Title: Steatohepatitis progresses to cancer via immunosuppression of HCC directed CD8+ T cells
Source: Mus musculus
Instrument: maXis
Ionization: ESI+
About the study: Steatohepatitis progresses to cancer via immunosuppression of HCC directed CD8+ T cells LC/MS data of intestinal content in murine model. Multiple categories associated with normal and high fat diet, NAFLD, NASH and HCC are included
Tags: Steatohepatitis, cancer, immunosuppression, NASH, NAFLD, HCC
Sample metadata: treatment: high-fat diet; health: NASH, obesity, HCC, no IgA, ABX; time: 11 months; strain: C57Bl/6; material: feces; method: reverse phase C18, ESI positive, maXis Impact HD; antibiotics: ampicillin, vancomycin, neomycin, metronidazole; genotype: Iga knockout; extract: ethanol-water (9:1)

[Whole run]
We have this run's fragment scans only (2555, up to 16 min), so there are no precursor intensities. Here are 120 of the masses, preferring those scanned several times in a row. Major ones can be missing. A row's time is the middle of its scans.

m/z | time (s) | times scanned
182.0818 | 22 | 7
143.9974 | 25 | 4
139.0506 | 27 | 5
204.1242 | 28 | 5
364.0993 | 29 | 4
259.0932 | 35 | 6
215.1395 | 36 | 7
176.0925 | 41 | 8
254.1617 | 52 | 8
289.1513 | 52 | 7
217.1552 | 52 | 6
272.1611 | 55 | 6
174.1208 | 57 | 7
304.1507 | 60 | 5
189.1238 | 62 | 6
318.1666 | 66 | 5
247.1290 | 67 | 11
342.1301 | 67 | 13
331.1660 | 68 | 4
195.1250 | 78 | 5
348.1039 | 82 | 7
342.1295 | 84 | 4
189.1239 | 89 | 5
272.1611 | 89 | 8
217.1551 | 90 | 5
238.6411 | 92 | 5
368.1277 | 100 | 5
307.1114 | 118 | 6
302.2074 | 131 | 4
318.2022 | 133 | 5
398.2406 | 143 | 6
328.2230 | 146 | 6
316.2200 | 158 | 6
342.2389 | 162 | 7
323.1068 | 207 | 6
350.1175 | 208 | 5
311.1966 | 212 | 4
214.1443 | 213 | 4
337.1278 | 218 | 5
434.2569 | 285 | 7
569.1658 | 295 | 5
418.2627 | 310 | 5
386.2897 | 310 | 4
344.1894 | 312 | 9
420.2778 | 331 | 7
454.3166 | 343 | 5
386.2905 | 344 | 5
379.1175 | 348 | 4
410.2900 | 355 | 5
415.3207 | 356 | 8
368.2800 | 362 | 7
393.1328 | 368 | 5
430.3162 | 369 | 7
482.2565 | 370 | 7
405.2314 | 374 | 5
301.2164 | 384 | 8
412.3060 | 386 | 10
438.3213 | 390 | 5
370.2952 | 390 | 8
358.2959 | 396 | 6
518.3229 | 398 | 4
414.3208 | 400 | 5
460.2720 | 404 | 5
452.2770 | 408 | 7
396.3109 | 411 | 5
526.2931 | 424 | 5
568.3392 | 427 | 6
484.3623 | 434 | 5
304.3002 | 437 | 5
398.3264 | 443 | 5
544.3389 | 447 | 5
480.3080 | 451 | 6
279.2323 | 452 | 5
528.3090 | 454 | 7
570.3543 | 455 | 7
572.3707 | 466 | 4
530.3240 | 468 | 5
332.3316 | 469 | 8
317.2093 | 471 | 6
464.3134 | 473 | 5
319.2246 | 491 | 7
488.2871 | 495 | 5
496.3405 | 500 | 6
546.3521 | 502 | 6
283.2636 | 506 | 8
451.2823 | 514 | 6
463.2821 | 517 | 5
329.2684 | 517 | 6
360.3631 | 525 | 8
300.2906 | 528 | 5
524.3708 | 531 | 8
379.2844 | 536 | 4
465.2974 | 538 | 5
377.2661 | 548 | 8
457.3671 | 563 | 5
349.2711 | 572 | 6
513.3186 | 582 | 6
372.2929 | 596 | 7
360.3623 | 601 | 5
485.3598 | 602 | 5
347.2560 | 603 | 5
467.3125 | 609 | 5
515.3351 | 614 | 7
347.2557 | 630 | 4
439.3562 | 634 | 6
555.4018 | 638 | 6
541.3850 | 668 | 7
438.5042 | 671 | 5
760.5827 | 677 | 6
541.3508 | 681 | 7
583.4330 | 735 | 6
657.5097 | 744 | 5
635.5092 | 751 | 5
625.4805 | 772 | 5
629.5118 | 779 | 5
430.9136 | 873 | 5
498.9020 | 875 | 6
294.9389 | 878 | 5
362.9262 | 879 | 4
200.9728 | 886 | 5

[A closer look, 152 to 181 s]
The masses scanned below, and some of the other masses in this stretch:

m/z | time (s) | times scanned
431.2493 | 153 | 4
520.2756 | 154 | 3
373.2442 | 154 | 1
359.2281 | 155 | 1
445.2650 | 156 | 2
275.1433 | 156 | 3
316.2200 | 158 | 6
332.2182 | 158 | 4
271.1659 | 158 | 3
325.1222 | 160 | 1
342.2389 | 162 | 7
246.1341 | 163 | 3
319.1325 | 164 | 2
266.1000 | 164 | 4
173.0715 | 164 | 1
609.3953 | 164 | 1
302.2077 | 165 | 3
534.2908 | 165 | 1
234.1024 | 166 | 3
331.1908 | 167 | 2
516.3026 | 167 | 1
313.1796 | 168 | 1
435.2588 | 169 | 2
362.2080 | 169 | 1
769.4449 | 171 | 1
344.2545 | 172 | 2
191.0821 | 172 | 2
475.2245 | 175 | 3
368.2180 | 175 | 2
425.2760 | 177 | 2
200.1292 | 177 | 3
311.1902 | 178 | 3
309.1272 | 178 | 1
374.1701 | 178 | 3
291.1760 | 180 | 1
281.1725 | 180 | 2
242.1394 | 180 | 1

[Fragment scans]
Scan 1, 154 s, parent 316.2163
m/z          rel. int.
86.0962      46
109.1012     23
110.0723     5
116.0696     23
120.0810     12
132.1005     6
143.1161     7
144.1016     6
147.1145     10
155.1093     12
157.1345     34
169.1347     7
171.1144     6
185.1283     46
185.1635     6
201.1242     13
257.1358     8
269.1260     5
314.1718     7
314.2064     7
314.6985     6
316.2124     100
Low-mass fragments fit 169.1347 C9H17N2O+, 116.0696 C5H10NO2+, 109.1012 C8H13+, 86.0962 C5H12N+.

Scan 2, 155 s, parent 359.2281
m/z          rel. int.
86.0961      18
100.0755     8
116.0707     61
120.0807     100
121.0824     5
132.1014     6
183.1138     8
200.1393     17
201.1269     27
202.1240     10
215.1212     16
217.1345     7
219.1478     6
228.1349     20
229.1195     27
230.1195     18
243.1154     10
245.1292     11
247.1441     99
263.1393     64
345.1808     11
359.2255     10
Tentative composition C16H31N4O5+.
Peaks:
- 86.0961 C5H12N+
- 100.0755 C5H10NO+
- 116.0707 C5H10NO2+
- 120.0807 C8H10N+
- 132.1014 C6H14NO2+
- 183.1138 C9H15N2O2+
- 200.1393 C9H18N3O2+
- 201.1269 C14H17O+
- 202.1240 C13H16NO+
- 217.1345 C13H17N2O+
- 219.1478 C13H19N2O+
- 228.1349 C10H18N3O3+
- 229.1195 C10H17N2O4+
- 230.1195 C14H16NO2+
- 245.1292 C14H17N2O2+
- 247.1441 C14H19N2O2+
- 263.1393 C14H19N2O3+
- 359.2255 C16H31N4O5+ (precursor)

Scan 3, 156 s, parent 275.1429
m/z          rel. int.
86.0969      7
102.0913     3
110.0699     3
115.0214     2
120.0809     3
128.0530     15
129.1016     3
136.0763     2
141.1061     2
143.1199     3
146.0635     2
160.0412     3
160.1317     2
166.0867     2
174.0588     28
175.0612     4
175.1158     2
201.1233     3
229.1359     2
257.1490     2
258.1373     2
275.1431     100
Low-mass fragments fit 86.0969 C5H12N+. Formula candidates: C12H23N2O3S+, score 0.37.

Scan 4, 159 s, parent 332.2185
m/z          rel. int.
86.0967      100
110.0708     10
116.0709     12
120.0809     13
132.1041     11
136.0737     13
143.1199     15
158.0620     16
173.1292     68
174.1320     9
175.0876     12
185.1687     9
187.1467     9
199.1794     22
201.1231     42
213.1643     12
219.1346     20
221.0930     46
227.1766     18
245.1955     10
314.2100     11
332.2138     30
Ion C15H30N3O5+, likely [M+H]+ of C15H29N3O5; structure open.
Peaks:
- 86.0967 C5H12N+
- 110.0708 C5H8N3+
- 116.0709 C5H10NO2+
- 120.0809 C8H10N+
- 173.1292 C8H17N2O2+
- 175.0876 C10H11N2O+
- 187.1467 C14H19+
- 199.1794 C11H23N2O+
- 201.1231 C9H17N2O3+
- 219.1346 C9H19N2O4+
- 227.1766 C12H23N2O2+
- 314.2100 C15H28N3O4+ (loss of H2O)

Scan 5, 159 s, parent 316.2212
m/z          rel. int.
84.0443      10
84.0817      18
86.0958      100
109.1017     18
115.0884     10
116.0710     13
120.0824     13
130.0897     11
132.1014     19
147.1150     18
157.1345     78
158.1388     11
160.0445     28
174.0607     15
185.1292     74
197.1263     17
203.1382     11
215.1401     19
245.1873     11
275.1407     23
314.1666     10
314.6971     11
Ion C15H30N3O4+, likely [M+H]+ of C15H29N3O4; structure open. A better scan would help confirm this.
Peaks:
- 84.0443 C4H6NO+
- 84.0817 C5H10N+
- 86.0958 C5H12N+
- 109.1017 C8H13+
- 116.0710 C5H10NO2+
- 132.1014 C6H14NO2+
- 157.1345 C8H17N2O+
- 185.1292 C9H17N2O2+
- 203.1382 C9H19N2O3+
- 215.1401 C10H19N2O3+
- 245.1873 C12H25N2O3+ (loss of C3H5NO)

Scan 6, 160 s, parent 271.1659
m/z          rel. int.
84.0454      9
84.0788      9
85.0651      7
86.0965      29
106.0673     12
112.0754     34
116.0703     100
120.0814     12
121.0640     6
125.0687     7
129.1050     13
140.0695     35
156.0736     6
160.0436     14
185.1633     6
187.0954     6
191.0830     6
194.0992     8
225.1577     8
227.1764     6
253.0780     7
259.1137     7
Ion C13H23N2O4+, likely [M+H]+ of C13H22N2O4; structure open.
Peaks:
- 84.0454 C4H6NO+
- 85.0651 C5H9O+
- 86.0965 C5H12N+
- 112.0754 C6H10NO+
- 116.0703 C5H10NO2+
- 120.0814 C8H10N+
- 121.0640 C8H9O+
- 140.0695 C7H10NO2+
- 187.0954 C9H15O4+ (loss of C4H8N2)
- 191.0830 C10H11N2O2+
- 227.1764 C12H23N2O2+ (loss of CO2)
Chance of each structure for C13H22N2O4 [M+H]+:
- CC(=O)NC(CC(C)C)C(=O)N1CCCC1C(=O)O: 14%
- other: 86%

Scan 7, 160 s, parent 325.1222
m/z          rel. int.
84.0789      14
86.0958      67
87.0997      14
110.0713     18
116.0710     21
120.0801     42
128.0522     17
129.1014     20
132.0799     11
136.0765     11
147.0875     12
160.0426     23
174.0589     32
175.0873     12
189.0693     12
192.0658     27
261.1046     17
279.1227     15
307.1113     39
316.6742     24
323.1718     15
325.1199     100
Ion C15H21N2O4S+, likely [M+H]+ of C15H20N2O4S; structure open. A better scan would help confirm this.
Peaks:
- 86.0958 C5H12N+
- 116.0710 C5H10NO2+
- 120.0801 C8H10N+
- 128.0522 C6H10NS+
- 129.1014 C6H13N2O+
- 132.0799 C9H10N+
- 136.0765 C8H10NO+
- 160.0426 C6H10NO2S+
- 174.0589 C7H12NO2S+
- 175.0873 C10H11N2O+
- 189.0693 C7H13N2O2S+
- 192.0658 C10H10NO3+
- 261.1046 C14H17N2OS+ (loss of CH2O2 + H2O)
- 307.1113 C15H19N2O3S+ (loss of H2O)
- 325.1199 C15H21N2O4S+ (precursor)
Chance of each structure for C15H20N2O4S [M+H]+:
- CC1(C)SC(CNC(=O)COc2ccccc2)NC1C(=O)O: 27%
- CC1(C)SC(CNC(=O)C(O)c2ccccc2)NC1C(=O)O (in silico): 5%
- other: 68%

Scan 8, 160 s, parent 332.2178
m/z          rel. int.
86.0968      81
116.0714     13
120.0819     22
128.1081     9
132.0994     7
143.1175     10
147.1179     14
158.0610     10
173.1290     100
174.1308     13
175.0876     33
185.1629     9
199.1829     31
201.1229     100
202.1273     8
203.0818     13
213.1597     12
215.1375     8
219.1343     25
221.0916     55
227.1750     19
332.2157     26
Tentative composition C15H30N3O5+.
Peaks:
- 86.0968 C5H12N+
- 116.0714 C5H10NO2+
- 120.0819 C8H10N+
- 128.1081 C7H14NO+
- 143.1175 C7H15N2O+
- 147.1179 C11H15+
- 158.0610 C10H8NO+
- 173.1290 C8H17N2O2+
- 175.0876 C10H11N2O+
- 201.1229 C9H17N2O3+
- 213.1597 C11H21N2O2+
- 215.1375 C10H19N2O3+
- 219.1343 C9H19N2O4+
- 227.1750 C12H23N2O2+
- 332.2157 C15H30N3O5+ (precursor)
Chance of each structure for C15H29N3O5 [M+H]+:
- Ser-Leu-Leu, CC(C)CC(NC(=O)C(CC(C)C)NC(=O)C(N)CO)C(=O)O: 14%
- Ser-Ile-Ile, CCC(C)C(NC(=O)C(NC(=O)C(N)CO)C(C)CC)C(=O)O: 8%
- Ser-Leu-Ile, CCC(C)C(NC(=O)C(CC(C)C)NC(=O)C(N)CO)C(=O)O: 6%
- Leu-Ile-Ser, CCC(C)C(NC(=O)C(N)CC(C)C)C(=O)NC(CO)C(=O)O: 5%
- Ser-Ile-Leu, CCC(C)C(NC(=O)C(N)CO)C(=O)NC(CC(C)C)C(=O)O: 5%
- other: 62%

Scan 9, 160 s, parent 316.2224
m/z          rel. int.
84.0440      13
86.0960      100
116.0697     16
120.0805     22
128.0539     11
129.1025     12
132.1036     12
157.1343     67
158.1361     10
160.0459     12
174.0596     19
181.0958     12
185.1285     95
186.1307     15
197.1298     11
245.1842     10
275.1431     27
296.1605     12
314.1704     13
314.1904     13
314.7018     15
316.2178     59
Low-mass fragments fit 116.0697 C5H10NO2+, 86.0960 C5H12N+. Formula candidates: C15H30N3O4+, score 0.24.

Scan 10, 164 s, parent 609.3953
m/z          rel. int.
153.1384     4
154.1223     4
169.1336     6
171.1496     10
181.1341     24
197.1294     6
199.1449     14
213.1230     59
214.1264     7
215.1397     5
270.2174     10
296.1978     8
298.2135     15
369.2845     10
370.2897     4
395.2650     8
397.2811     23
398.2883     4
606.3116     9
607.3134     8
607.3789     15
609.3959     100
Ion C30H53N6O7+, likely [M+H]+ of C30H52N6O7; structure open.
Peaks:
- 153.1384 C9H17N2+
- 154.1223 C9H16NO+
- 169.1336 C9H17N2O+
- 171.1496 C9H19N2O+
- 181.1341 C10H17N2O+
- 197.1294 C10H17N2O2+
- 199.1449 C10H19N2O2+
- 213.1230 C10H17N2O3+
- 215.1397 C10H19N2O3+
- 270.2174 C14H28N3O2+
- 296.1978 C15H26N3O3+
- 298.2135 C15H28N3O3+
- 397.2811 C20H37N4O4+
- 609.3959 C30H53N6O7+ (precursor)

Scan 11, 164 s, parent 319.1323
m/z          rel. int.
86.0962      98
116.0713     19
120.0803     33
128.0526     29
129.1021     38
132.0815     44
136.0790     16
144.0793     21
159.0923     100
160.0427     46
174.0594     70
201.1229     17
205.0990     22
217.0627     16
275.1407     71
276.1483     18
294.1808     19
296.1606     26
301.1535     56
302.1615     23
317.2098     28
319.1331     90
Precursor loses CO2 to 275.1407. Low-mass fragments fit 132.0815 C9H10N+, 116.0713 C5H10NO2+, 86.0962 C5H12N+. Formula candidates: C13H23N2O5S+, score 0.10.

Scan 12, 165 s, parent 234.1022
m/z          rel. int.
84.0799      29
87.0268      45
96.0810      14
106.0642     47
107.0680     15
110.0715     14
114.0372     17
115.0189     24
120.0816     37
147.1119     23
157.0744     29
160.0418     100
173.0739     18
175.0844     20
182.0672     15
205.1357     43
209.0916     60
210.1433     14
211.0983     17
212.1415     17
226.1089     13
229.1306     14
Low-mass fragments fit 147.1119 C6H15N2O2+, 96.0810 C6H10N+.

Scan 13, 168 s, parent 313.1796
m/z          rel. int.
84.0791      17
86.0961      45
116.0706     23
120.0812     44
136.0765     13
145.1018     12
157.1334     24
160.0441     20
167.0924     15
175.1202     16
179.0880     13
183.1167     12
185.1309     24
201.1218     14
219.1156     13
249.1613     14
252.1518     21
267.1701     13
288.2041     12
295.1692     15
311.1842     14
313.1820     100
Precursor loses H2O to 295.1692. Low-mass fragments fit 145.1018 C11H13+, 120.0812 C8H10N+, 86.0961 C5H12N+.

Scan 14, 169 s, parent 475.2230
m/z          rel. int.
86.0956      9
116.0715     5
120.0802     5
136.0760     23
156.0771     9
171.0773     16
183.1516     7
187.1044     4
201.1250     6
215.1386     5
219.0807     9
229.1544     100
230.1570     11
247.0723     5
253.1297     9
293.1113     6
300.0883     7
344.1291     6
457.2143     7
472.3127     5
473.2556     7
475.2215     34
Tentative composition C20H35N4O7S+.
Peaks:
- 86.0956 C5H12N+
- 116.0715 C5H10NO2+
- 120.0802 C8H10N+
- 136.0760 C8H10NO+
- 156.0771 C6H10N3O2+
- 171.0773 C7H11N2O3+
- 201.1250 C9H17N2O3+
- 215.1386 C10H19N2O3+
- 229.1544 C11H21N2O3+
- 457.2143 C20H33N4O6S+ (loss of H2O)
- 475.2215 C20H35N4O7S+ (precursor)

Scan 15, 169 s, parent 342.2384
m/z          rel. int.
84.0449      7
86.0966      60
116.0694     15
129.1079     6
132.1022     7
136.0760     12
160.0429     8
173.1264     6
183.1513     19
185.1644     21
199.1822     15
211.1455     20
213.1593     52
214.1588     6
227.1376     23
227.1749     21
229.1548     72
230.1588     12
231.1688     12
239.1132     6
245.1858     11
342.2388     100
[M+H]+ of C17H31N3O4; a weak lead is diprotin A, CCC(C)C(N)C(=O)N1CCCC1C(=O)NC(C(=O)O)C(C)CC or something close to it.
Peaks:
- 84.0449 C4H6NO+
- 86.0966 C5H12N+
- 116.0694 C5H10NO2+
- 132.1022 C6H14NO2+
- 136.0760 C8H10NO+
- 185.1644 C10H21N2O+
- 199.1822 C11H23N2O+
- 211.1455 C11H19N2O2+
- 213.1593 C11H21N2O2+
- 214.1588 C15H20N+
- 227.1376 C11H19N2O3+
- 227.1749 C12H23N2O2+
- 229.1548 C11H21N2O3+
- 231.1688 C11H23N2O3+
- 245.1858 C12H25N2O3+ (loss of C5H7NO)
- 342.2388 C17H32N3O4+ (precursor)
Chance of each structure for C17H31N3O4 [M+H]+:
- diprotin A, CCC(C)C(N)C(=O)N1CCCC1C(=O)NC(C(=O)O)C(C)CC: 15%
- other: 85%

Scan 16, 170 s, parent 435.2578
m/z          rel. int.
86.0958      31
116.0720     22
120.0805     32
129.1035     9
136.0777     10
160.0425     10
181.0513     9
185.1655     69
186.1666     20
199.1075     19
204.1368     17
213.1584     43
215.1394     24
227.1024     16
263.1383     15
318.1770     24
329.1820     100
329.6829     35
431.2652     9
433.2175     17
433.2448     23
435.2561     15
Tentative composition C20H36N4NaO5+. This ion alone may not settle the call.
Peaks:
- 86.0958 C5H12N+
- 116.0720 C5H10NO2+
- 120.0805 C8H10N+
- 129.1035 C6H13N2O+
- 185.1655 C10H21N2O+
- 199.1075 C9H15N2O3+
- 318.1770 C15H25N3NaO3+
- 435.2561 C20H36N4NaO5+ (precursor)

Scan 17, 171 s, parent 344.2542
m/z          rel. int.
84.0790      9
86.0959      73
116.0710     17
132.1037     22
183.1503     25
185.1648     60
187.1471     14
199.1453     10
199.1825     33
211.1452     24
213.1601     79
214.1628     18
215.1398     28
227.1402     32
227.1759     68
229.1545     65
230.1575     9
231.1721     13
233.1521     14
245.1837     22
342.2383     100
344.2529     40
Ion C17H34N3O4+, likely [M+H]+ of C17H33N3O4; structure open.
Peaks:
- 86.0959 C5H12N+
- 116.0710 C5H10NO2+
- 183.1503 C10H19N2O+
- 185.1648 C10H21N2O+
- 187.1471 C14H19+
- 199.1453 C10H19N2O2+
- 199.1825 C11H23N2O+
- 211.1452 C11H19N2O2+
- 213.1601 C11H21N2O2+
- 215.1398 C10H19N2O3+
- 227.1402 C11H19N2O3+
- 227.1759 C12H23N2O2+
- 229.1545 C11H21N2O3+
- 231.1721 C11H23N2O3+
- 233.1521 C15H21O2+
- 344.2529 C17H34N3O4+ (precursor)

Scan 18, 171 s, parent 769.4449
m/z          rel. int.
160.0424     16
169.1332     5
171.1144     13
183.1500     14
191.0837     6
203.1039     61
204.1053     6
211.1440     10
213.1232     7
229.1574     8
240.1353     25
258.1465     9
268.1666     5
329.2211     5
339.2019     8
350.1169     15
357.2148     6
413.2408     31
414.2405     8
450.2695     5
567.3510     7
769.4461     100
Tentative composition C35H61N8O11+.
Peaks:
- 169.1332 C9H17N2O+
- 171.1144 C8H15N2O2+
- 183.1500 C10H19N2O+
- 211.1440 C11H19N2O2+
- 213.1232 C10H17N2O3+
- 240.1353 C11H18N3O3+
- 268.1666 C13H22N3O3+
- 769.4461 C35H61N8O11+ (precursor)

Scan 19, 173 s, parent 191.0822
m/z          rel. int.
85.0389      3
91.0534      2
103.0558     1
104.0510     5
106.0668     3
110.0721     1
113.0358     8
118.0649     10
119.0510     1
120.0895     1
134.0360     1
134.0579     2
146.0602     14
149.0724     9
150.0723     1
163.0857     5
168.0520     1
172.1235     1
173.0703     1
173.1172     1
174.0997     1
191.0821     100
Ion C10H11N2O2+, likely [M+H]+ of C10H10N2O2; structure open.
Peaks:
- 85.0389 C3H5N2O+
- 91.0534 C7H7+
- 103.0558 C8H7+ (loss of C2H4N2O2)
- 104.0510 C7H6N+ (loss of C3H5NO2)
- 113.0358 C4H5N2O2+ (loss of C6H6)
- 118.0649 C8H8N+ (loss of C2H3NO2)
- 146.0602 C9H8NO+ (loss of CH3NO)
- 149.0724 C8H9N2O+ (loss of C2H2O)
- 163.0857 C9H11N2O+ (loss of CO)
- 173.0703 C10H9N2O+ (loss of H2O)
- 191.0821 C10H11N2O2+ (precursor)

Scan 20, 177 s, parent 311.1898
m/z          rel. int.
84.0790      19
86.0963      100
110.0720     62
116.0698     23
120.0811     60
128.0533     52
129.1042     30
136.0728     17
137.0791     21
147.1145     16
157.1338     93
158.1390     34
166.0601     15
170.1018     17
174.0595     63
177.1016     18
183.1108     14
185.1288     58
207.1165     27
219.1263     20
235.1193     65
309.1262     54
Low-mass fragments fit 120.0811 C8H10N+, 116.0698 C5H10NO2+, 86.0963 C5H12N+.

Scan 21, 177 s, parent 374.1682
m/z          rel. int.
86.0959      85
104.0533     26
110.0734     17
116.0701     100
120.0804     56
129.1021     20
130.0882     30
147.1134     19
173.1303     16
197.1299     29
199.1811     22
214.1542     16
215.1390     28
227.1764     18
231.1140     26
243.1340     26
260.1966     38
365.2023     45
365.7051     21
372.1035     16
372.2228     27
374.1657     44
Low-mass fragments fit 116.0701 C5H10NO2+, 86.0959 C5H12N+.

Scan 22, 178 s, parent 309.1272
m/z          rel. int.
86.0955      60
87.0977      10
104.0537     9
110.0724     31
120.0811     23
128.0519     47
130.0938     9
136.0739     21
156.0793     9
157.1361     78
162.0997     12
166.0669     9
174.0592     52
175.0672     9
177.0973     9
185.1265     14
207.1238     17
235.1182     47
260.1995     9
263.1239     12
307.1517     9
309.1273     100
Low-mass fragments fit 120.0811 C8H10N+, 86.0955 C5H12N+.

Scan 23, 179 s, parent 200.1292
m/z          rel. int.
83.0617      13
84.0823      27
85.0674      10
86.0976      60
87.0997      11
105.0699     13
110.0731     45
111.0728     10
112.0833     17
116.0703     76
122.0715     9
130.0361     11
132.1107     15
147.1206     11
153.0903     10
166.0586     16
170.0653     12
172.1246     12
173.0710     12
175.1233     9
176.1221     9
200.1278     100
Ion C10H18NO3+, likely [M+H]+ of C10H17NO3; structure open. Likely class: Carboxylic acids and derivatives.
Peaks:
- 84.0823 C5H10N+
- 86.0976 C5H12N+
- 105.0699 C8H9+
- 116.0703 C5H10NO2+ (loss of C5H8O)
- 153.0903 C9H13O2+ (loss of CH5NO)
- 200.1278 C10H18NO3+ (precursor)

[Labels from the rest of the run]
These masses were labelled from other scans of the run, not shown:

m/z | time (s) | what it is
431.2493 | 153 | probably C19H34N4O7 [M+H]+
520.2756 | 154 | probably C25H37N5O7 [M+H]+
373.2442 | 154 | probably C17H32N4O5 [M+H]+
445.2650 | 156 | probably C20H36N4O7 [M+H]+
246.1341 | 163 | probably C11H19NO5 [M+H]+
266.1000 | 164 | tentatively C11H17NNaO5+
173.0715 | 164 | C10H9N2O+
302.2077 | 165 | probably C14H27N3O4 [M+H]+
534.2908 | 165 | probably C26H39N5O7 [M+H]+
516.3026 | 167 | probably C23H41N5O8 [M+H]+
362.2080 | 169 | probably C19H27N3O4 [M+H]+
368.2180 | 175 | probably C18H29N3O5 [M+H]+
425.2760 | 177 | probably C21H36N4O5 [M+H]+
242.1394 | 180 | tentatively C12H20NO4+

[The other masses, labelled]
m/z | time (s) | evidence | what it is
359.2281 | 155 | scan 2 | tentatively C16H31N4O5+
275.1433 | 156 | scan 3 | no label
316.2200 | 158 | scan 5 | probably C15H29N3O4 [M+H]+
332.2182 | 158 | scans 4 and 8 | probably C15H29N3O5 [M+H]+
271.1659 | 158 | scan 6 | probably C13H22N2O4 [M+H]+
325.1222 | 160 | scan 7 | probably C15H20N2O4S [M+H]+
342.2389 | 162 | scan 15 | tentatively diprotin A or an isomer, C17H31N3O4 [M+H]+
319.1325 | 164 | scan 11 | no label
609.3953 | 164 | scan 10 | probably C30H52N6O7 [M+H]+
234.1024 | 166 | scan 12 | no label
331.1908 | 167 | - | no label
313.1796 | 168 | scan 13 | no label
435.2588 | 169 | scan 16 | tentatively C20H36N4NaO5+
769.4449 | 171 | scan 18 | tentatively C35H61N8O11+
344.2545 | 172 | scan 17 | probably C17H33N3O4 [M+H]+
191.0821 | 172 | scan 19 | probably C10H10N2O2 [M+H]+
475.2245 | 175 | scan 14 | tentatively C20H35N4O7S+
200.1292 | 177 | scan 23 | probably C10H17NO3 [M+H]+
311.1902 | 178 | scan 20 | no label
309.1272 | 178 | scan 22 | no label
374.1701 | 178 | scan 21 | no label
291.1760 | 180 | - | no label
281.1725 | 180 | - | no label